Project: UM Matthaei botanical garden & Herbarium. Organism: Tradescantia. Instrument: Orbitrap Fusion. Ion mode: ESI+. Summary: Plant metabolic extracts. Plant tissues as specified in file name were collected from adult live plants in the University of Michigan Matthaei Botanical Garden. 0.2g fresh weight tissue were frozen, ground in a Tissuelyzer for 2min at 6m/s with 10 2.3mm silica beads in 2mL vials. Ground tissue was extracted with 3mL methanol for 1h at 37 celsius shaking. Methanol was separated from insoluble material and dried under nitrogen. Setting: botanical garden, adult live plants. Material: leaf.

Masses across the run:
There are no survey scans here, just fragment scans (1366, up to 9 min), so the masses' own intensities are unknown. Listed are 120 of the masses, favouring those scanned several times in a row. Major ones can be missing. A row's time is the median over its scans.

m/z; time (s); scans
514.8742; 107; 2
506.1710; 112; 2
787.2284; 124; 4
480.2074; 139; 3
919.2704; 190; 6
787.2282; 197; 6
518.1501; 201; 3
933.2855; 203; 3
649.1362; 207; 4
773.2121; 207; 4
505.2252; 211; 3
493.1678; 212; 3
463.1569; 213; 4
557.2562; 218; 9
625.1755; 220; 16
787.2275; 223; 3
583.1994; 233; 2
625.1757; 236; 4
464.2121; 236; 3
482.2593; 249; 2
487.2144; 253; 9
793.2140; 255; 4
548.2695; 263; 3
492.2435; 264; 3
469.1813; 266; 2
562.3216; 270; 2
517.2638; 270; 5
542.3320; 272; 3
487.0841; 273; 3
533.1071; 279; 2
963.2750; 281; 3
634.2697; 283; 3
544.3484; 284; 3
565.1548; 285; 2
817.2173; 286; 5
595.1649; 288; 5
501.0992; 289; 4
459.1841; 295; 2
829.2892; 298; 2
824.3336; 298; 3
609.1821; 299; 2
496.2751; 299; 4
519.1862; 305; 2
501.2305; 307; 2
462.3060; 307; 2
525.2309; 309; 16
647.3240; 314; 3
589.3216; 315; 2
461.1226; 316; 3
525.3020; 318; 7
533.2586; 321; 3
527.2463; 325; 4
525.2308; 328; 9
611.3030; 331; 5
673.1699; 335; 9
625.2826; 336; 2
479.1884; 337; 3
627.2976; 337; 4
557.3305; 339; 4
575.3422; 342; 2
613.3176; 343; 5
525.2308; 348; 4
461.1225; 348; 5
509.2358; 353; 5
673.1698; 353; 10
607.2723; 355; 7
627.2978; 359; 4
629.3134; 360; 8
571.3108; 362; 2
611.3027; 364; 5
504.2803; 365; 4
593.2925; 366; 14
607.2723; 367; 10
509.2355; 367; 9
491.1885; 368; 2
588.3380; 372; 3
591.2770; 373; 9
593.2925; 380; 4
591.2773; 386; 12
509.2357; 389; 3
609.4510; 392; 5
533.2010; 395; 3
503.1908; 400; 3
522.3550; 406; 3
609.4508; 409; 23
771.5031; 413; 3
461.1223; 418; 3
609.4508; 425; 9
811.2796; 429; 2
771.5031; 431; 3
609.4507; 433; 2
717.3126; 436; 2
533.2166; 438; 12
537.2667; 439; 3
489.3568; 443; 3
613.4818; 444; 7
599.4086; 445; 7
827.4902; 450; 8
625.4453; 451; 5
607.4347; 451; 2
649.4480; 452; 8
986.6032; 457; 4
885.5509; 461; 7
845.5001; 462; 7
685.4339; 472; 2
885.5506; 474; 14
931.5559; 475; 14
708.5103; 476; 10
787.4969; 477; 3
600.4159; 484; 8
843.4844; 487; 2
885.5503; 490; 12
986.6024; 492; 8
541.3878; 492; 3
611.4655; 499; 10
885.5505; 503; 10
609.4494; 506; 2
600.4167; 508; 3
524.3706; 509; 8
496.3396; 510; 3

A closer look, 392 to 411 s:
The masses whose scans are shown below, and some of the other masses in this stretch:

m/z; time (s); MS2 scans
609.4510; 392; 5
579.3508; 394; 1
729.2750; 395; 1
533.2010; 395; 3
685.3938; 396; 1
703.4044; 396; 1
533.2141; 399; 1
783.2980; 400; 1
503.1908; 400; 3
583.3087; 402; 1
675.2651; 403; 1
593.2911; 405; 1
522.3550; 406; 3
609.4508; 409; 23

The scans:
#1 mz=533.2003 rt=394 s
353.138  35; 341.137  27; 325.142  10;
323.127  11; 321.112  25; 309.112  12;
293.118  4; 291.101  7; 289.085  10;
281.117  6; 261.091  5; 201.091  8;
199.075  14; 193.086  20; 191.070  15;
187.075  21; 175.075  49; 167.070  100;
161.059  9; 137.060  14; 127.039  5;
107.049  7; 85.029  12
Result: [M+H-H2O]+ of C27H34O12; a weak lead is COc1cc(C2Oc3c(OC)cc(C=CCO)cc3C2COC2OC(CO)C(O)C(O)C2O)cc(OC)c1O or something close to it. Estimated probability 0.52. Likely class: 2-arylbenzofuran flavonoids.
Peak assignments:
  85.029: C4H5O2+
  107.049: C7H7O+
  127.039: C6H7O3+
  137.060: C8H9O2+
  161.059: C10H9O2+
  167.070: C9H11O3+
  175.075: C11H11O2+
  187.075: C12H11O2+
  191.070: C11H11O3+
  193.086: C11H13O3+
  199.075: C13H11O2+
  201.091: C13H13O2+
  261.091: C18H13O2+
  281.117: C18H17O3+
  291.101: C19H15O3+
  293.118: C19H17O3+
  309.112: C19H17O4+

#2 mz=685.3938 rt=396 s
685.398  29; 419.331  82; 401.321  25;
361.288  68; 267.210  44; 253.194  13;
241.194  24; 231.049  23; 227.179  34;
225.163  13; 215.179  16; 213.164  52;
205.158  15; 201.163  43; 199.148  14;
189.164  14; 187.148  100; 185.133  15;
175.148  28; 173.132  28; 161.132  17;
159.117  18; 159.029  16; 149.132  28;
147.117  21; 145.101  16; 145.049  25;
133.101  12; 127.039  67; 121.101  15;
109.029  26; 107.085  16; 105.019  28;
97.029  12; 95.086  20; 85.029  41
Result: Best ion formula, uncertain: C37H58NaO10+. Another ion of the same compound would help confirm this. Estimated probability 0.70.
Peak assignments:
  85.029: C4H5O2+
  95.086: C7H11+
  97.029: C5H5O2+
  105.019: C3H5O4+
  107.085: C8H11+
  109.029: C6H5O2+
  121.101: C9H13+
  127.039: C6H7O3+
  133.101: C10H13+
  145.049: C6H9O4+
  145.101: C11H13+
  147.117: C11H15+
  149.132: C11H17+
  159.029: C6H7O5+
  159.117: C12H15+
  161.132: C12H17+
  173.132: C13H17+
  175.148: C13H19+
  185.133: C14H17+
  187.148: C14H19+
  189.164: C14H21+
  199.148: C15H19+
  201.163: C15H21+
  205.158: C14H21O+
  213.164: C16H21+
  215.179: C16H23+
  227.179: C17H23+
  401.321: C30H41+
  419.331: C30H43O+
  685.398: C37H58NaO10+ precursor

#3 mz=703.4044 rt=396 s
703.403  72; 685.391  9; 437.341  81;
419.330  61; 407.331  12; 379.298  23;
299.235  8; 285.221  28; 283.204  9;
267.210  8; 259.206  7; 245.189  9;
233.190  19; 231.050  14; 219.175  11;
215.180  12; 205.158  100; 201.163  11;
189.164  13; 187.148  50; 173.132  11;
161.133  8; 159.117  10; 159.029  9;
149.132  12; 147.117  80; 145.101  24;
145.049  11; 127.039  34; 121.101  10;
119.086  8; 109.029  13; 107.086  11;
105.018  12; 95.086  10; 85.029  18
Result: Best ion formula, uncertain: C39H59O11+. Estimated probability 0.81.
Peak assignments:
  85.029: C4H5O2+
  95.086: C7H11+
  105.018: C3H5O4+
  107.086: C8H11+
  109.029: C6H5O2+
  119.086: C9H11+
  121.101: C9H13+
  127.039: C6H7O3+
  145.049: C6H9O4+
  145.101: C11H13+
  147.117: C11H15+
  149.132: C11H17+
  159.029: C6H7O5+
  159.117: C12H15+
  161.133: C12H17+
  173.132: C13H17+
  187.148: C14H19+
  189.164: C14H21+
  201.163: C15H21+
  205.158: C14H21O+
  215.180: C16H23+
  219.175: C15H23O+
  231.050: C9H11O7+
  233.190: C16H25O+
  259.206: C18H27O+
  267.210: C20H27+
  407.331: C29H43O+
  703.403: C39H59O11+ precursor

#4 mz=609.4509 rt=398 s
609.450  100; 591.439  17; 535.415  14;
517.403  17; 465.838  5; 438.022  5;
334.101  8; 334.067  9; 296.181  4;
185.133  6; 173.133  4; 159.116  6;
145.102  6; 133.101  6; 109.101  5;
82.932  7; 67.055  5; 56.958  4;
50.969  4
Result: Best ion formula, uncertain: C39H61O5+.

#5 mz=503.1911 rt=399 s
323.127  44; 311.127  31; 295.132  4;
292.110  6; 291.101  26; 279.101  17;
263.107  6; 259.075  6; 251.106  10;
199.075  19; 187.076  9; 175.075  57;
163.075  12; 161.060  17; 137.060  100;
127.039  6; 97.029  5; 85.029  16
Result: The ion is C26H31O10+. Estimated probability 1.00.
Peak assignments:
  85.029: C4H5O2+
  97.029: C5H5O2+
  127.039: C6H7O3+
  137.060: C8H9O2+
  161.060: C10H9O2+
  163.075: C10H11O2+
  175.075: C11H11O2+
  187.076: C12H11O2+
  199.075: C13H11O2+
  251.106: C17H15O2+
  263.107: C18H15O2+
  279.101: C18H15O3+
  291.101: C19H15O3+
  311.127: C19H19O4+

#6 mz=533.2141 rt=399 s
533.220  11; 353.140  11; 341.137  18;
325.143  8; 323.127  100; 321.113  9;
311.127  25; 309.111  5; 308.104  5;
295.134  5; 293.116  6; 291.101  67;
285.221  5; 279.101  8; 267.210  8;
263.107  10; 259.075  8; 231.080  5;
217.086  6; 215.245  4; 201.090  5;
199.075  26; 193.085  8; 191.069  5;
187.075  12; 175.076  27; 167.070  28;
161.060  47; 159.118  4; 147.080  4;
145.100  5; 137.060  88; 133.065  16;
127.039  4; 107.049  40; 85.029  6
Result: Best ion formula, uncertain: C31H33O8+. Estimated probability 0.63.
Peak assignments:
  85.029: C4H5O2+
  107.049: C7H7O+
  127.039: C6H7O3+
  133.065: C9H9O+
  137.060: C8H9O2+
  159.118: C12H15+
  161.060: C10H9O2+
  167.070: C9H11O3+
  175.076: C11H11O2+
  187.075: C12H11O2+
  193.085: C11H13O3+
  199.075: C13H11O2+
  201.090: C13H13O2+
  217.086: C13H13O3+
  259.075: C18H11O2+
  263.107: C18H15O2+
  279.101: C18H15O3+
  295.134: C19H19O3+
  321.113: C20H17O4+
  325.143: C20H21O4+
  353.140: C21H21O5+
  533.220: C31H33O8+ precursor

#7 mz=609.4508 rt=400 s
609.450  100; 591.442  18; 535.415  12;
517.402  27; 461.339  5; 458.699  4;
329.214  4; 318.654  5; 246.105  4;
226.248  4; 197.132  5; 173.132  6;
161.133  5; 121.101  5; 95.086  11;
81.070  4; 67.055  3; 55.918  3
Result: Best ion formula, uncertain: C39H61O5+. A better scan would help confirm this. Estimated probability 0.84.
Peak assignments:
  67.055: C5H7+
  81.070: C6H9+
  95.086: C7H11+
  121.101: C9H13+
  161.133: C12H17+
  173.132: C13H17+
  197.132: C15H17+
  246.105: C18H14O+•
  535.415: C36H55O3+ (loss of C3H6O2)
  591.442: C39H59O4+ (loss of H2O)
  609.450: C39H61O5+ precursor

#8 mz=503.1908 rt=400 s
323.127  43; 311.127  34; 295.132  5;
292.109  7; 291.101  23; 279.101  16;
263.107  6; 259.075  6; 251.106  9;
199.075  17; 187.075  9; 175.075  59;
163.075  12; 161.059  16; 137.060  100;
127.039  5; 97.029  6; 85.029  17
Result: The ion is C26H31O10+. Estimated probability 1.00.
Peak assignments:
  85.029: C4H5O2+
  97.029: C5H5O2+
  127.039: C6H7O3+
  137.060: C8H9O2+
  161.059: C10H9O2+
  163.075: C10H11O2+
  175.075: C11H11O2+
  187.075: C12H11O2+
  199.075: C13H11O2+
  259.075: C18H11O2+
  263.107: C18H15O2+

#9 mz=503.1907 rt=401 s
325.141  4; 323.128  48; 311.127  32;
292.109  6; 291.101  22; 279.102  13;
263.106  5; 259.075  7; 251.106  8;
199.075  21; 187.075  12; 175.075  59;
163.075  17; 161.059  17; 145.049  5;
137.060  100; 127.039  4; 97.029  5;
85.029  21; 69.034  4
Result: The ion is C26H31O10+. Estimated probability 1.00.
Peak assignments:
  69.034: C4H5O+
  85.029: C4H5O2+
  97.029: C5H5O2+
  127.039: C6H7O3+
  137.060: C8H9O2+
  145.049: C6H9O4+
  161.059: C10H9O2+
  163.075: C10H11O2+
  175.075: C11H11O2+
  187.075: C12H11O2+
  199.075: C13H11O2+
  251.106: C17H15O2+
  259.075: C18H11O2+
  263.106: C18H15O2+
  279.102: C18H15O3+
  291.101: C19H15O3+
  323.128: C20H19O4+

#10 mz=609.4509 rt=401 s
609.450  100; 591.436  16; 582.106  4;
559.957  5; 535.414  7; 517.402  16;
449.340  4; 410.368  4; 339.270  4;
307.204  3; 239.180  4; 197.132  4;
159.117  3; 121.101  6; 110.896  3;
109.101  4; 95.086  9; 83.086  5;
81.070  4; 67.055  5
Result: Best ion formula, uncertain: C39H61O5+. Estimated probability 0.61.
Peak assignments:
  67.055: C5H7+
  81.070: C6H9+
  83.086: C6H11+
  95.086: C7H11+
  109.101: C8H13+
  121.101: C9H13+
  159.117: C12H15+
  197.132: C15H17+
  239.180: C18H23+
  339.270: C24H35O+
  535.414: C36H55O3+ (loss of C3H6O2)
  609.450: C39H61O5+ precursor

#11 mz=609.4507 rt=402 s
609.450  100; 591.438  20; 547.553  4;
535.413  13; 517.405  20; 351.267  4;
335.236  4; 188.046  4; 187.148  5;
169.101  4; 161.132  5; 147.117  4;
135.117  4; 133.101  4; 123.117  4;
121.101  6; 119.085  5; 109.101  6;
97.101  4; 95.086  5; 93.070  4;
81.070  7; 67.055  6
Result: Best ion formula, uncertain: C39H61O5+. Estimated probability 0.61.
Peak assignments:
  67.055: C5H7+
  81.070: C6H9+
  93.070: C7H9+
  95.086: C7H11+
  97.101: C7H13+
  109.101: C8H13+
  119.085: C9H11+
  121.101: C9H13+
  123.117: C9H15+
  133.101: C10H13+
  135.117: C10H15+
  147.117: C11H15+
  161.132: C12H17+
  169.101: C13H13+
  187.148: C14H19+
  517.405: C36H53O2+ (loss of C3H8O3)
  609.450: C39H61O5+ precursor

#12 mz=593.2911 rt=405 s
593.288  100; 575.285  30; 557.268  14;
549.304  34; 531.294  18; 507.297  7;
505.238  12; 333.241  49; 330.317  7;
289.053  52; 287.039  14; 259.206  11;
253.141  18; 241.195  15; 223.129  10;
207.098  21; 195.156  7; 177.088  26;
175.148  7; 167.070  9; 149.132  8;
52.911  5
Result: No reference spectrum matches. No confident formula. Neutral losses: CO2 to 549.304. Low-mass fragments fit 149.132 C11H17+.

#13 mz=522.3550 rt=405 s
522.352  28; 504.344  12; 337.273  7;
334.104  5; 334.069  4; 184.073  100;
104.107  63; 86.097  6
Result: lysophosphatidylcholine; LPC 18:1; C26H52NO7P; [M+H]+. Double-bond position and branching are not determined.
Peak assignments:
  86.097: C5H12N+
  104.107: C5H14NO+
  184.073: C5H15NO4P+
  522.352: C26H53NO7P+ precursor

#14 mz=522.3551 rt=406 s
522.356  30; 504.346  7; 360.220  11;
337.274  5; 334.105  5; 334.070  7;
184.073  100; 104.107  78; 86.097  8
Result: LPC 18:1, C26H52NO7P, [M+H]+; lysophosphatidylcholine by its class-specific fragments. The chain is known only by its carbons and double bonds.
Peak assignments:
  86.097: C5H12N+
  104.107: C5H14NO+
  184.073: C5H15NO4P+
  337.274: C21H37O3+
  504.346: C26H51NO6P+ (loss of H2O)
  522.356: C26H53NO7P+ precursor

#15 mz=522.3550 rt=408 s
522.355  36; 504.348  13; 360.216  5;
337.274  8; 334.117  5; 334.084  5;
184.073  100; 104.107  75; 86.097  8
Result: lysophosphatidylcholine; LPC 18:1; C26H52NO7P; [M+H]+.
Peak assignments:
  86.097: C5H12N+
  104.107: C5H14NO+
  184.073: C5H15NO4P+
  337.274: C21H37O3+
  360.216: C14H35NO7P+
  522.355: C26H53NO7P+ precursor

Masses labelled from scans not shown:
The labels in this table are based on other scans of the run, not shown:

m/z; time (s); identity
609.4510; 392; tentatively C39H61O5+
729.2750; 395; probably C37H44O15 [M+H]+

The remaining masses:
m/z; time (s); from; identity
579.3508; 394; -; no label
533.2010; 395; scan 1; tentatively COc1cc(C2Oc3c(OC)cc(C=CCO)cc3C2COC2OC(CO)C(O)C(O)C2O)cc(OC)c1O or an isomer, C27H34O12 [M+H-H2O]+
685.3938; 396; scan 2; tentatively C37H58NaO10+
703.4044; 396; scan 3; tentatively C39H59O11+
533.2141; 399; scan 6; tentatively C31H33O8+
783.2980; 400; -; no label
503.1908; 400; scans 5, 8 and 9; C26H31O10+
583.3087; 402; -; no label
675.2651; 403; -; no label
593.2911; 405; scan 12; no label
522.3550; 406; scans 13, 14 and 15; LPC 18:1, C26H52NO7P [M+H]+
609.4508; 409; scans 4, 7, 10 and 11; tentatively C39H61O5+